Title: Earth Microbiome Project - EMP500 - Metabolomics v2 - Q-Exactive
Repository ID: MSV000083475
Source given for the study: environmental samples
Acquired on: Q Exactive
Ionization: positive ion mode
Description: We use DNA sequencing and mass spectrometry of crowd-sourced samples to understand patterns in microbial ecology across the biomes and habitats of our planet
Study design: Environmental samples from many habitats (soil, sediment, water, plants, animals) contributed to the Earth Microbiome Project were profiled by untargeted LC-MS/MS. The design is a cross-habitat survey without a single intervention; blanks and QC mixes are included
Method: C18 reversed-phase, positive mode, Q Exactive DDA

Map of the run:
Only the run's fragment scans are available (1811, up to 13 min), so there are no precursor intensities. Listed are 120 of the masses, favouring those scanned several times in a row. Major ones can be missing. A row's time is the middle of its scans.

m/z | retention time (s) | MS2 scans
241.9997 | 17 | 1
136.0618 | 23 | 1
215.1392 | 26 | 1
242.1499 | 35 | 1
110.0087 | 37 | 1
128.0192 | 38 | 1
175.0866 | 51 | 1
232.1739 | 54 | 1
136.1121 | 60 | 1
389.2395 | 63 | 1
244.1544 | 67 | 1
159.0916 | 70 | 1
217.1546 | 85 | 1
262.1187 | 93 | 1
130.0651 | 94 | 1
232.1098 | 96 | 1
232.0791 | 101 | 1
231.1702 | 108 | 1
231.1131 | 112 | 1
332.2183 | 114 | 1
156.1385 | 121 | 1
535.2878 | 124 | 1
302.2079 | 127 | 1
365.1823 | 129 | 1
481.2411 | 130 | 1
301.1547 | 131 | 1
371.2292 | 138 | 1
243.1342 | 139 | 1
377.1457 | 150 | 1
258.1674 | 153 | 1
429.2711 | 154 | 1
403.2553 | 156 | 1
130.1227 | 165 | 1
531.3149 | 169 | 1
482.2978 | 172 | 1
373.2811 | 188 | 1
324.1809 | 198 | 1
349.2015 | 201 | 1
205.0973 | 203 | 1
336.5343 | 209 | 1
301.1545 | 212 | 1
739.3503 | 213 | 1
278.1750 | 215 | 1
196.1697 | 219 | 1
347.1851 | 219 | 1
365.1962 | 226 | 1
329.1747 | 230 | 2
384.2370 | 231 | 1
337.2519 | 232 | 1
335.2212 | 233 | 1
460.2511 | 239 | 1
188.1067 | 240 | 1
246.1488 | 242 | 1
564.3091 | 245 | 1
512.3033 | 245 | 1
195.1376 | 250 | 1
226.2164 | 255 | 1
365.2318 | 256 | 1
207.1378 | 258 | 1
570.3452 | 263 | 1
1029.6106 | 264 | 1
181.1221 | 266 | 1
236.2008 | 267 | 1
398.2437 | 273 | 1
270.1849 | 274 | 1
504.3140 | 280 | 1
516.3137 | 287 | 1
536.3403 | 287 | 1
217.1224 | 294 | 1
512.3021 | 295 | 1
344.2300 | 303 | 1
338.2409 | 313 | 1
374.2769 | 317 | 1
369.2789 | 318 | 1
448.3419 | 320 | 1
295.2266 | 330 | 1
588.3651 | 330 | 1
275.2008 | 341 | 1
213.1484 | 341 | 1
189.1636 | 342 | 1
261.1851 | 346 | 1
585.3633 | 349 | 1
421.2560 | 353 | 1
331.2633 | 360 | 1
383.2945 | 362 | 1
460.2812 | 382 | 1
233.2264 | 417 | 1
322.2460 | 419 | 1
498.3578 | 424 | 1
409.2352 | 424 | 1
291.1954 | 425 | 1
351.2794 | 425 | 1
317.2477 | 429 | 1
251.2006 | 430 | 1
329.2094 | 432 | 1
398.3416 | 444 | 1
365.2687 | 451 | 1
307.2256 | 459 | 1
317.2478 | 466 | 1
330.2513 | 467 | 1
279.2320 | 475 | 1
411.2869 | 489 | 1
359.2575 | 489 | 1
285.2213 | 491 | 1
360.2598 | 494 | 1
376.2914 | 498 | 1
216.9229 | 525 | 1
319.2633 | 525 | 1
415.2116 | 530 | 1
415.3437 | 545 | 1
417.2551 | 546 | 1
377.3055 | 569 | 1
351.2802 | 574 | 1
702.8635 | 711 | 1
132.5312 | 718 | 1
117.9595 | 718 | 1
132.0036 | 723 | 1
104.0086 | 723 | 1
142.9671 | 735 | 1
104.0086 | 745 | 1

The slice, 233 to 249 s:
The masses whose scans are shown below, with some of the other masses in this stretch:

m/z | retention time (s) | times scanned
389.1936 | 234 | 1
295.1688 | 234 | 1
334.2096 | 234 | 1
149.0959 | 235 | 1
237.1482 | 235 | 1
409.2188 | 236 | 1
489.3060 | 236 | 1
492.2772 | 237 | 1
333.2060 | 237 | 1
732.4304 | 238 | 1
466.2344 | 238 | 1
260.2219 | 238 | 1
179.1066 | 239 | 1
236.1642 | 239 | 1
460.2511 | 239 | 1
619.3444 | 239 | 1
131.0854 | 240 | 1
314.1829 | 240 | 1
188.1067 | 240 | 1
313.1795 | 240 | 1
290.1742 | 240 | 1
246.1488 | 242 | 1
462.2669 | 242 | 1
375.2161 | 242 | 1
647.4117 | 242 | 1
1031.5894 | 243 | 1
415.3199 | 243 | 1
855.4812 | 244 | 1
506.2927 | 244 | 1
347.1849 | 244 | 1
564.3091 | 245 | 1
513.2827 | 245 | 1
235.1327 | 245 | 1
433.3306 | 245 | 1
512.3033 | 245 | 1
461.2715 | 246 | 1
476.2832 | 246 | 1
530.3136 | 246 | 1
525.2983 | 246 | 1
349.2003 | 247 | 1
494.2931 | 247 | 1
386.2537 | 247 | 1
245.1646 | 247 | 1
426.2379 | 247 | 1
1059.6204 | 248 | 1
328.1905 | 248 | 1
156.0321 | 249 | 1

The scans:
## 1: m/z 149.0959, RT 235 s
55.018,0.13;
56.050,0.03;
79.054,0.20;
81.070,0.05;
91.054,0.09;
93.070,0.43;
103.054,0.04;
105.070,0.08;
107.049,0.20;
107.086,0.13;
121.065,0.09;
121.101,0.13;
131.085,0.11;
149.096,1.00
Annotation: Ion formula C10H13O+; adduct and structure open. (p = 1.00).
Fragment ions: 149.096 C10H13O+ precursor; 121.101 C9H13+ (CO lost); 121.065 C8H9O+ (C2H4 lost); 107.086 C8H11+ (C2H2O lost); 107.049 C7H7O+ (C3H6 lost); 105.070 C8H9+ (C2H4O lost); 103.054 C8H7+ (C2H6O lost); 93.070 C7H9+ (C3H4O lost); 91.054 C7H7+ (C3H6O lost); 81.070 C6H9+ (C4H4O lost); 79.054 C6H7+ (C4H6O lost); 55.018 C3H3O+ (C7H10 lost)

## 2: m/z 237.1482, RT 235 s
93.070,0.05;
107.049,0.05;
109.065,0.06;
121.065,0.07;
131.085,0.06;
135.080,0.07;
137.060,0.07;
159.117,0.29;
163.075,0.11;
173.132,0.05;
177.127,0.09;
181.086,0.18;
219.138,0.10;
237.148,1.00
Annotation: Ion C14H21O3+, likely [M+H]+ of C14H20O3; structure open. (p = 0.89).
Fragment ions: 237.148 C14H21O3+ precursor; 219.138 C14H19O2+ (H2O lost); 181.086 C10H13O3+ (C4H8 lost); 177.127 C12H17O+ (C2H4O2 lost); 173.132 C13H17+ (CH2O2 + H2O lost); 163.075 C10H11O2+ (C4H10O lost); 159.117 C12H15+ (C2H6O3 lost); 137.060 C8H9O2+; 135.080 C9H11O+; 121.065 C8H9O+; 109.065 C7H9O+; 107.049 C7H7O+; 93.070 C7H9+

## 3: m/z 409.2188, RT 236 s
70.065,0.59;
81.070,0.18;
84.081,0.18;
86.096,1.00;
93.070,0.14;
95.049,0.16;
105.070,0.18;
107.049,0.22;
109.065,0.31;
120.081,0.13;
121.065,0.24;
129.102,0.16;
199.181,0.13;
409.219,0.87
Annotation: By mass alone: 129.102 C6H13N2O+, 121.065 C8H9O+, 120.081 C8H10N+, 109.065 C7H9O+, 107.049 C7H7O+, 105.070 C8H9+, 95.049 C6H7O+, 93.070 C7H9+, 86.096 C5H12N+, 84.081 C5H10N+, 81.070 C6H9+, 70.065 C4H8N+. Possible markers: 86.096 (leucine or isoleucine immonium), 84.081 (lysine or pipecolate immonium), 70.065 (proline immonium). Tentative formulas, best first: C17H33N2O9+, score 0.26.

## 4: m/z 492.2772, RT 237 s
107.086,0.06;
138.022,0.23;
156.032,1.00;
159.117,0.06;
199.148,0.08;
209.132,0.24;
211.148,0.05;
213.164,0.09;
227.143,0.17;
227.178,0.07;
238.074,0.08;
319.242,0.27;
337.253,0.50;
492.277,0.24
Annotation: Ion C27H42NO5S+, likely [M+H-2H2O]+ of C27H45NO7S; structure open. (p = 0.84). Likely class: Steroids and steroid derivatives.
Fragment ions: 492.277 C27H42NO5S+ precursor; 337.253 C24H33O+; 319.242 C24H31+; 238.074 C8H16NO5S+; 227.143 C16H19O+; 213.164 C16H21+; 211.148 C16H19+; 209.132 C16H17+; 199.148 C15H19+; 159.117 C12H15+; 156.032 C3H10NO4S+; 138.022 C3H8NO3S+; 107.086 C8H11+

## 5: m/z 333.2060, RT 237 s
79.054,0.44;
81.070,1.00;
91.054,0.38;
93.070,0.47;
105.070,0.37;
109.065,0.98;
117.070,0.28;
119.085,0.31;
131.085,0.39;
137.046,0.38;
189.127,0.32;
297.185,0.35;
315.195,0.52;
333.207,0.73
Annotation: Ion formula C20H29O4+; adduct and structure open. (p = 1.00).
Fragment ions: 333.207 C20H29O4+ precursor; 315.195 C20H27O3+ (H2O lost); 297.185 C20H25O2+ (2 H2O lost); 189.127 C13H17O+; 119.085 C9H11+; 117.070 C9H9+; 109.065 C7H9O+; 105.070 C8H9+; 93.070 C7H9+; 91.054 C7H7+; 81.070 C6H9+; 79.054 C6H7+

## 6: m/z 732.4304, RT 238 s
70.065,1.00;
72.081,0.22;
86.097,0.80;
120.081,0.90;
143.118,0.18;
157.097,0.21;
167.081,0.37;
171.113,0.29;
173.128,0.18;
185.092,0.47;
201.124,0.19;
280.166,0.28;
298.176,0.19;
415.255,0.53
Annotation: Ion C36H58N7O9+, likely [M+H]+ of C36H57N7O9; structure open. A better scan would help confirm this. (p = 0.88).
Fragment ions: 415.255 C19H35N4O6+; 298.176 C14H24N3O4+; 280.166 C14H22N3O3+; 201.124 C9H17N2O3+; 185.092 C8H13N2O3+; 173.128 C8H17N2O2+; 171.113 C8H15N2O2+; 167.081 C8H11N2O2+; 157.097 C7H13N2O2+; 143.118 C7H15N2O+; 120.081 C8H10N+; 86.097 C5H12N+; 72.081 C4H10N+; 70.065 C4H8N+

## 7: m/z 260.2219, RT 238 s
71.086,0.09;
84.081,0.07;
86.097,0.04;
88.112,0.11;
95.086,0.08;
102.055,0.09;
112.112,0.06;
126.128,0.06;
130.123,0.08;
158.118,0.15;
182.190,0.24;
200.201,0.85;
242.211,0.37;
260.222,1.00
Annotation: Ion C14H30NO3+, likely [M+H]+ of C14H29NO3; structure open. (p = 0.97).
Fragment ions: 260.222 C14H30NO3+ precursor; 242.211 C14H28NO2+ (H2O lost); 200.201 C12H26NO+ (C2H4O2 lost); 182.190 C12H24N+ (C2H6O3 lost); 158.118 C8H16NO2+; 130.123 C7H16NO+; 126.128 C8H16N+; 112.112 C7H14N+; 102.055 C4H8NO2+; 95.086 C7H11+; 88.112 C5H14N+; 86.097 C5H12N+; 84.081 C5H10N+; 71.086 C5H11+

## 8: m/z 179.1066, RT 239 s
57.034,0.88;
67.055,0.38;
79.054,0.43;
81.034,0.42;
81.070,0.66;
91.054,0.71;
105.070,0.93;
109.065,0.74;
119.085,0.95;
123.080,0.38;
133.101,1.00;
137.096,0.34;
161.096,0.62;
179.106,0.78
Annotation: Ion C11H15O2+, likely [M+H]+ of C11H14O2; structure open. (p = 0.74).
Candidates, with the chance of each: Loliolide, CC1(C)CC(O)CC2(C)OC(=O)C=C12 as [M+H-H2O]+ (0.19); 4a,7-dimethyl-6,8a-dihydro-5H-chromen-2-one, CC1=CC2OC(=O)C=CC2(C)CC1 as [M+H]+ (0.04); something else (0.77)
Fragment ions: 179.106 C11H15O2+ precursor; 161.096 C11H13O+ (H2O lost); 137.096 C9H13O+ (C2H2O lost); 123.080 C8H11O+ (C3H4O lost); 119.085 C9H11+ (C2H4O2 lost); 109.065 C7H9O+ (C4H6O lost); 105.070 C8H9+ (C3H6O2 lost); 91.054 C7H7+ (C4H8O2 lost); 81.070 C6H9+ (C5H6O2 lost); 81.034 C5H5O+ (C6H10O lost); 79.054 C6H7+; 67.055 C5H7+; 57.034 C3H5O+

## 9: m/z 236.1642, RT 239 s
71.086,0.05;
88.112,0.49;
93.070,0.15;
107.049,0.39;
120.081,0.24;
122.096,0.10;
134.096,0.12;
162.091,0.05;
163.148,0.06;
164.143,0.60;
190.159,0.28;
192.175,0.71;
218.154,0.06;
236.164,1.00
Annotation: Ion formula C14H22NO2+; adduct and structure open. (p = 0.95).
Fragment ions: 236.164 C14H22NO2+ precursor; 218.154 C14H20NO+ (H2O lost); 192.175 C13H22N+ (CO2 lost); 190.159 C13H20N+ (CH2O2 lost); 164.143 C11H18N+ (C3H4O2 lost); 163.148 C12H19+ (C2H3NO2 lost); 162.091 C10H12NO+ (C4H10O lost); 134.096 C9H12N+; 122.096 C8H12N+; 120.081 C8H10N+; 107.049 C7H7O+; 93.070 C7H9+; 88.112 C5H14N+; 71.086 C5H11+

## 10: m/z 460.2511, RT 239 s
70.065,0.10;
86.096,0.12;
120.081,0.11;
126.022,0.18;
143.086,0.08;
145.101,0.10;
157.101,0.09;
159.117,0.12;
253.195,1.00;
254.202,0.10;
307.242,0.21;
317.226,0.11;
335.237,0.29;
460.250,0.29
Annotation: Ion formula probably C26H38NO4S+. (p = 0.69).
Fragment ions: 460.250 C26H38NO4S+ precursor; 335.237 C24H31O+; 317.226 C24H29+; 307.242 C23H31+; 253.195 C19H25+; 159.117 C12H15+; 157.101 C12H13+; 143.086 C11H11+; 126.022 C2H8NO3S+; 120.081 C8H10N+; 86.096 C5H12N+; 70.065 C4H8N+

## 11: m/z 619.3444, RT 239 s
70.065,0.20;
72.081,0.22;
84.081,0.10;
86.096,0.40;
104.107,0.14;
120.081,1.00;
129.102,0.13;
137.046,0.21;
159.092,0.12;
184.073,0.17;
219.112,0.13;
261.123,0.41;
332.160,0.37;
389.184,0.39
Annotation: Ion formula probably C30H47N6O8+. This spectrum alone may not be enough to confirm it. (p = 0.69).
Fragment ions: 389.184 C21H27NO6+•; 332.160 C17H22N3O4+; 261.123 C14H17N2O3+; 219.112 C12H15N2O2+; 159.092 C10H11N2+; 137.046 C5H5N4O+; 129.102 C6H13N2O+; 120.081 C8H10N+; 104.107 C5H14NO+; 86.096 C5H12N+; 84.081 C5H10N+; 72.081 C4H10N+; 70.065 C4H8N+

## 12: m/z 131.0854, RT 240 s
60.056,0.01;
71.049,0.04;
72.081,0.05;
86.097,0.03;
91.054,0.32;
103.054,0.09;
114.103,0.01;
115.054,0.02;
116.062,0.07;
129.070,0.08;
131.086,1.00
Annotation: Ion formula C10H11+; adduct and structure open. (p = 1.00). Likely class: Benzene and substituted derivatives.
Fragment ions: 116.062 C9H8+•; 115.054 C9H7+ (CH4 lost); 103.054 C8H7+ (C2H4 lost); 91.054 C7H7+ (C3H4 lost)

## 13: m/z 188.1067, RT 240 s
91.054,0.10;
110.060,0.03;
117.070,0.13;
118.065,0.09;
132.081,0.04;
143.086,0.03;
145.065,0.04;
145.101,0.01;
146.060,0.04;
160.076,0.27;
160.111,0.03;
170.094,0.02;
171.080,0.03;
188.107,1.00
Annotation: Ion formula C12H14NO+; adduct and structure open. (p = 0.96).
Fragment ions: 188.107 C12H14NO+ precursor; 171.080 C12H11O+ (NH3 lost); 160.111 C11H14N+ (CO lost); 160.076 C10H10NO+ (C2H4 lost); 146.060 C9H8NO+ (C3H6 lost); 145.065 C10H9O+ (C2H5N lost); 143.086 C11H11+ (CH3NO lost); 132.081 C9H10N+ (C3H4O lost); 118.065 C8H8N+ (C4H6O lost); 117.070 C9H9+ (C3H5NO lost); 110.060 C6H8NO+ (C6H6 lost); 91.054 C7H7+ (C5H7NO lost)

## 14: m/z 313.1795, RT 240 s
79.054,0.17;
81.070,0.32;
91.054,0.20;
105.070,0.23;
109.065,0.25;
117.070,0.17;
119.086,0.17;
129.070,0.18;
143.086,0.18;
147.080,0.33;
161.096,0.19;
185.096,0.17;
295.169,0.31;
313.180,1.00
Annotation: Formula only (level 4): ion C20H25O3+; adduct uncertain.
Fragment ions: 313.180 C20H25O3+ precursor; 295.169 C20H23O2+ (H2O lost); 185.096 C13H13O+; 161.096 C11H13O+; 147.080 C10H11O+; 143.086 C11H11+; 129.070 C10H9+; 119.086 C9H11+; 117.070 C9H9+; 109.065 C7H9O+; 105.070 C8H9+; 91.054 C7H7+; 81.070 C6H9+; 79.054 C6H7+

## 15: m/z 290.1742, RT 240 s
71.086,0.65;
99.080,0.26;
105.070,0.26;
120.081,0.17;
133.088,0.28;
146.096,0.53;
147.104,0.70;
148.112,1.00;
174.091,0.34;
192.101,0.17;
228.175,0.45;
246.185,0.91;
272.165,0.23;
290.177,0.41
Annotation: Precursor loses CO2 to 246.185. By mass alone: 148.112 C10H14N+, 146.096 C10H12N+, 120.081 C8H10N+, 105.070 C8H9+, 99.080 C6H11O+, 71.086 C5H11+. Possible markers: 120.081 (phenylalanine immonium).

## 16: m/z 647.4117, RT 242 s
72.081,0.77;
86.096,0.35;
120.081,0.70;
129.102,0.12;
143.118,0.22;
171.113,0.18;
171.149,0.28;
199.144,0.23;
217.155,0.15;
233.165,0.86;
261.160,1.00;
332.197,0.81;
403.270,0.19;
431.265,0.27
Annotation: By mass alone: 171.149 C9H19N2O+, 171.113 C8H15N2O2+, 143.118 C7H15N2O+, 129.102 C6H13N2O+, 120.081 C8H10N+, 86.096 C5H12N+, 72.081 C4H10N+. Possible markers: 120.081 (phenylalanine immonium), 86.096 (leucine or isoleucine immonium).

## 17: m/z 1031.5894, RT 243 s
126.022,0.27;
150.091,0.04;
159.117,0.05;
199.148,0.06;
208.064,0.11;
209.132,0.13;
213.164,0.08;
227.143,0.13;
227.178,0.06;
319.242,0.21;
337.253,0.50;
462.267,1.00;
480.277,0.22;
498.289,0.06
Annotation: Ion formula C52H91N2O14S2+; adduct and structure open. (p = 1.00). Likely class: Steroids and steroid derivatives.
Fragment ions: 498.289 C26H44NO6S+; 480.277 C26H42NO5S+; 462.267 C26H40NO4S+; 227.143 C16H19O+; 213.164 C16H21+; 208.064 C7H14NO4S+; 199.148 C15H19+; 159.117 C12H15+; 150.091 C9H12NO+; 126.022 C2H8NO3S+

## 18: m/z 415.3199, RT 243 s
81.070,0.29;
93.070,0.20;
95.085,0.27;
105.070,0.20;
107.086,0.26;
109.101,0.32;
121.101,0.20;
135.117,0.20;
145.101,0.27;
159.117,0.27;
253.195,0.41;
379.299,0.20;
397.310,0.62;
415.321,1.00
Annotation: Ion formula C27H43O3+; adduct and structure open. (p = 0.98). Likely class: Steroids and steroid derivatives.
Fragment ions: 415.321 C27H43O3+ precursor; 397.310 C27H41O2+ (H2O lost); 379.299 C27H39O+ (2 H2O lost); 253.195 C19H25+; 159.117 C12H15+; 135.117 C10H15+; 121.101 C9H13+; 109.101 C8H13+; 107.086 C8H11+; 105.070 C8H9+; 95.085 C7H11+; 93.070 C7H9+; 81.070 C6H9+

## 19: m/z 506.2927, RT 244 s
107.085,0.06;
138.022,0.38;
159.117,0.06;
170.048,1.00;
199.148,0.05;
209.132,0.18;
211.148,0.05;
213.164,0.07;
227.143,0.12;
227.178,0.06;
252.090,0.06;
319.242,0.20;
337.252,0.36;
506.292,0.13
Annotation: Ion formula probably C28H44NO5S+. A better scan would help confirm this. (p = 0.61).
Fragment ions: 506.292 C28H44NO5S+ precursor; 337.252 C24H33O+; 319.242 C24H31+; 252.090 C9H18NO5S+; 227.143 C16H19O+; 213.164 C16H21+; 211.148 C16H19+; 209.132 C16H17+; 199.148 C15H19+; 170.048 C4H12NO4S+; 159.117 C12H15+; 138.022 C3H8NO3S+; 107.085 C8H11+

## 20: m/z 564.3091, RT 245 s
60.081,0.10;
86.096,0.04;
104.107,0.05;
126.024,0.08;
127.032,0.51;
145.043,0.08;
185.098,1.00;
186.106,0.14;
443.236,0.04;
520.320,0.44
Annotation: Precursor loses CO2 to 520.320. By mass alone: 60.081 C3H10N+.

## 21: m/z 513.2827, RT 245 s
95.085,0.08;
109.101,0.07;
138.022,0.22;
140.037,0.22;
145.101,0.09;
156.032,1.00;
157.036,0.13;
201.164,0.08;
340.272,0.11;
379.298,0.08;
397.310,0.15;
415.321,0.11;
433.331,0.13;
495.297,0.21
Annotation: Ion formula probably C30H41O7+. A better scan would help confirm this. Some main peaks are unassigned, so the spectrum may be mixed.

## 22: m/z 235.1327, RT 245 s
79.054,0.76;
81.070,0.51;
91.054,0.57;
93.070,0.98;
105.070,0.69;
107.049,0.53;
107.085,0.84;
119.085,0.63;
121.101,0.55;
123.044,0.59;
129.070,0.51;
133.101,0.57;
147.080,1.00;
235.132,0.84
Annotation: By mass alone: 129.070 C10H9+, 123.044 C7H7O2+, 121.101 C9H13+, 119.085 C9H11+, 107.085 C8H11+, 107.049 C7H7O+, 105.070 C8H9+, 93.070 C7H9+, 91.054 C7H7+, 81.070 C6H9+, 79.054 C6H7+. Possible markers: 91.054 (benzyl or tropylium).

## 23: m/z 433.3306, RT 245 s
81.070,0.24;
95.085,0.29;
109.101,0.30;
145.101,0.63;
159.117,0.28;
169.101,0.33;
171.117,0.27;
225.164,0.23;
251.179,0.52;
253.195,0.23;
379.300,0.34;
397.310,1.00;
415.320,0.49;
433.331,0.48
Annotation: Ion formula C27H45O4+; adduct and structure open. (p = 1.00). Likely class: Steroids and steroid derivatives.
Fragment ions: 433.331 C27H45O4+ precursor; 415.320 C27H43O3+ (H2O lost); 397.310 C27H41O2+ (2 H2O lost); 379.300 C27H39O+ (3 H2O lost); 225.164 C17H21+; 171.117 C13H15+; 169.101 C13H13+; 159.117 C12H15+; 109.101 C8H13+; 95.085 C7H11+; 81.070 C6H9+

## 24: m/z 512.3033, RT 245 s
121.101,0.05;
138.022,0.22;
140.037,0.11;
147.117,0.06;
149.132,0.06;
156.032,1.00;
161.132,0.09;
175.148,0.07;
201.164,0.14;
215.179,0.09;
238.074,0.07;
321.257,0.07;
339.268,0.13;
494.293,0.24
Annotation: Level 3: related to the [M+H-H2O]+ ion of Chenodeoxycholyl 1-Aminopropan-2-ol, CC(O)CNC(=O)CCC(C)C1CCC2C3C(O)CC4CC(O)CCC4(C)C3CCC12C, with +O3S (+79.9568 Da). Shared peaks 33, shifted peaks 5. That gives C27H46NO6S+. The formula is firmer than the structure.
Fragment ions: 494.293 C27H44NO5S+ (H2O lost); 339.268 C24H35O+; 321.257 C24H33+; 238.074 C8H16NO5S+; 215.179 C16H23+; 201.164 C15H21+; 175.148 C13H19+; 161.132 C12H17+; 156.032 C3H10NO4S+; 149.132 C11H17+; 147.117 C11H15+; 138.022 C3H8NO3S+; 121.101 C9H13+

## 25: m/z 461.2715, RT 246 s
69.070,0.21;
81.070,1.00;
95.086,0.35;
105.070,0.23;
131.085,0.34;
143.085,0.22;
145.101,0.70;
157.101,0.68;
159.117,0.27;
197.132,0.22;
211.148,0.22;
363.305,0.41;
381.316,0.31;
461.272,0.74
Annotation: Ion formula probably C27H41O4S+. Another ion of the same compound would help confirm this. (p = 0.73).
Fragment ions: 461.272 C27H41O4S+ precursor; 381.316 C27H41O+ (SO3 lost); 363.305 C27H39+ (H2O4S lost); 211.148 C16H19+; 197.132 C15H17+; 159.117 C12H15+; 157.101 C12H13+; 143.085 C11H11+; 105.070 C8H9+; 95.086 C7H11+; 81.070 C6H9+; 69.070 C5H9+

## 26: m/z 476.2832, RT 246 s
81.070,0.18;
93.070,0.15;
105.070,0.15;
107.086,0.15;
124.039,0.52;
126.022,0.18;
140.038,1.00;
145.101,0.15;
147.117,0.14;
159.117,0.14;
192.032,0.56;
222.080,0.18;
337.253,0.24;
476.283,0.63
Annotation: Ion formula probably C27H42NO4S+. (p = 0.53).
Fragment ions: 476.283 C27H42NO4S+ precursor; 337.253 C24H33O+; 222.080 C8H16NO4S+; 192.032 C6H10NO4S+; 159.117 C12H15+; 147.117 C11H15+; 140.038 C3H10NO3S+; 126.022 C2H8NO3S+; 124.039 C6H6NO2+; 107.086 C8H11+; 105.070 C8H9+; 93.070 C7H9+; 81.070 C6H9+

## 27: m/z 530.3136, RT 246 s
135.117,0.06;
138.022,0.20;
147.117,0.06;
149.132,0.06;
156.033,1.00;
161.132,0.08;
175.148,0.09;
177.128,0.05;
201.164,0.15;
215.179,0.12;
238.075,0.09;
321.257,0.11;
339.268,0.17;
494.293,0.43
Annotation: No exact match. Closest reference: Taurochenodeoxycholic acid, CC(CCC(O)=NCCS(=O)(=O)O)C1CCC2C3C(O)CC4CC(O)CCC4(C)C3CCC12C ([M+H]+ 500.3040), shifted by +30.0106 (+CH2O). (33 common, 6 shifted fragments) Formula C27H47NO7S, [M+H]+. Treat the relationship as a lead only.
Fragment ions: 494.293 C27H44NO5S+ (2 H2O lost); 339.268 C24H35O+; 321.257 C24H33+; 238.075 C8H16NO5S+; 215.179 C16H23+; 201.164 C15H21+; 177.128 C12H17O+; 175.148 C13H19+; 161.132 C12H17+; 156.033 C3H10NO4S+; 149.132 C11H17+; 147.117 C11H15+; 135.117 C10H15+

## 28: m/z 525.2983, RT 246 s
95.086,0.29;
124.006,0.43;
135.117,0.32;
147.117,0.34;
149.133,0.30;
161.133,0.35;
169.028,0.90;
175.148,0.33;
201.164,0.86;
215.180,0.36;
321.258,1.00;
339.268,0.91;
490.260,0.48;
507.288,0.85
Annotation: Precursor loses H2O to 507.288, H2O + NH3 to 490.260. By mass alone: 161.133 C12H17+, 149.133 C11H17+, 147.117 C11H15+, 135.117 C10H15+, 95.086 C7H11+. Tentative formulas, best first: C27H45N2O6S+, score 0.21.

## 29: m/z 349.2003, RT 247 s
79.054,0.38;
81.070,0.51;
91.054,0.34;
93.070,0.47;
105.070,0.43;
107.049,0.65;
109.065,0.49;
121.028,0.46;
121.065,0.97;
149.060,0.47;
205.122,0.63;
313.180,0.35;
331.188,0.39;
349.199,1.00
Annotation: Ion formula C20H29O5+; adduct and structure open. (p = 1.00).
Fragment ions: 349.199 C20H29O5+ precursor; 313.180 C20H25O3+ (2 H2O lost); 205.122 C13H17O2+; 149.060 C9H9O2+; 121.065 C8H9O+; 121.028 C7H5O2+; 109.065 C7H9O+; 107.049 C7H7O+; 105.070 C8H9+; 93.070 C7H9+; 91.054 C7H7+; 81.070 C6H9+; 79.054 C6H7+

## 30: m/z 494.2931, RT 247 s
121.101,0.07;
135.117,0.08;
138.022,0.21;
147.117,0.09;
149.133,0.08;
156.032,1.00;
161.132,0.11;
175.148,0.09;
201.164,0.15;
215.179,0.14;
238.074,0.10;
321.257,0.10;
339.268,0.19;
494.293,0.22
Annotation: Appears at about the same time as scan 27, and the two masses fit one molecule, C27H47NO7S, as [M+H]+ there and [M+H-2H2O]+ here. So this ion is probably C27H44NO5S+.
Fragment ions: 494.293 C27H44NO5S+ precursor; 339.268 C24H35O+; 321.257 C24H33+; 238.074 C8H16NO5S+; 215.179 C16H23+; 201.164 C15H21+; 175.148 C13H19+; 161.132 C12H17+; 156.032 C3H10NO4S+; 149.133 C11H17+; 147.117 C11H15+; 138.022 C3H8NO3S+; 135.117 C10H15+; 121.101 C9H13+

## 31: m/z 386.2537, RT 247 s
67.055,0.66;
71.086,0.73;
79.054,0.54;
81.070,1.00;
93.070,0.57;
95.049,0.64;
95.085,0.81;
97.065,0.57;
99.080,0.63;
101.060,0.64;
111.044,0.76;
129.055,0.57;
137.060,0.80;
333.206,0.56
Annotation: Ion formula C20H36NO6+; adduct and structure open. (p = 0.91).
Fragment ions: 333.206 C20H29O4+ (2 H2O + NH3 lost); 137.060 C8H9O2+; 129.055 C6H9O3+; 111.044 C6H7O2+; 101.060 C5H9O2+; 99.080 C6H11O+; 97.065 C6H9O+; 95.085 C7H11+; 95.049 C6H7O+; 93.070 C7H9+; 81.070 C6H9+; 79.054 C6H7+; 71.086 C5H11+; 67.055 C5H7+

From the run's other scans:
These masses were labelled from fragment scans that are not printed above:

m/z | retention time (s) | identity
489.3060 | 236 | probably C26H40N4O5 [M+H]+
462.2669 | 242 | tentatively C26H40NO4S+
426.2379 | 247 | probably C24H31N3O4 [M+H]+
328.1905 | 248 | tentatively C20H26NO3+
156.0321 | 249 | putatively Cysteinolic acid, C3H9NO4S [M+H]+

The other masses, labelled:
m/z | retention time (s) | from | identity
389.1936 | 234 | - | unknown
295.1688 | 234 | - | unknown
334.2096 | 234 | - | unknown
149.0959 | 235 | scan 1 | C10H13O+
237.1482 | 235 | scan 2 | probably C14H20O3 [M+H]+
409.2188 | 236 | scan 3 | unknown
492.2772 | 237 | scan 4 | probably C27H45NO7S [M+H-2H2O]+
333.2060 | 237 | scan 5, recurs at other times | C20H29O4+ (perhaps background, or a peak's tail)
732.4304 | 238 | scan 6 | probably C36H57N7O9 [M+H]+
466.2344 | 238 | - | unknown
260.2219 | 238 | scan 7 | probably C14H29NO3 [M+H]+
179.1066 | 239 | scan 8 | probably C11H14O2 [M+H]+
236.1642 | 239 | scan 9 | C14H22NO2+
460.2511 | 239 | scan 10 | tentatively C26H38NO4S+
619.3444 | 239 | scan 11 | tentatively C30H47N6O8+
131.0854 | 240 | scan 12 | C10H11+
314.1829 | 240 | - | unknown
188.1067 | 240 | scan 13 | C12H14NO+
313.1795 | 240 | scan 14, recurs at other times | C20H25O3+ (perhaps background, or a peak's tail)
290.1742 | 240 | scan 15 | unknown
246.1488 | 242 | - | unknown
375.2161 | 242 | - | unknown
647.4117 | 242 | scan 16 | unknown
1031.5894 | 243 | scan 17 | C52H91N2O14S2+
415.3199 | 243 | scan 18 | C27H43O3+
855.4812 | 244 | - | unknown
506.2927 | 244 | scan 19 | tentatively C28H44NO5S+
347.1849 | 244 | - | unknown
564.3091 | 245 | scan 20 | unknown
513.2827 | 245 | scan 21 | tentatively C30H41O7+ (the spectrum may be mixed)
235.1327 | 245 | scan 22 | unknown
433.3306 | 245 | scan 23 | C27H45O4+
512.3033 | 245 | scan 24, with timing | probably [M+H-H2O]+ of the molecule that gives 530.3136 (C27H47NO7S)
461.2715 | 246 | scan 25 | tentatively C27H41O4S+
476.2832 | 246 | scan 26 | tentatively C27H42NO4S+
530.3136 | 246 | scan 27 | probably C27H47NO7S [M+H]+
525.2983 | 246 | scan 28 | unknown
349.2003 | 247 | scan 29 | C20H29O5+
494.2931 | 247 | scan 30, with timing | probably [M+H-2H2O]+ of the molecule that gives 530.3136 (C27H47NO7S)
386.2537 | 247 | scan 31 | C20H36NO6+
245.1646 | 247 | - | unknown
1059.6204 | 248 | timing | probably [2M+H]+ of the molecule that gives 530.3136 (C27H47NO7S)

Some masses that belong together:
- At 246 s, 4 masses probably come from one molecule, C27H47NO7S: 530.3136 [M+H]+, 512.3033 [M+H-H2O]+, 494.2931 [M+H-2H2O]+ and 1059.6204 [2M+H]+.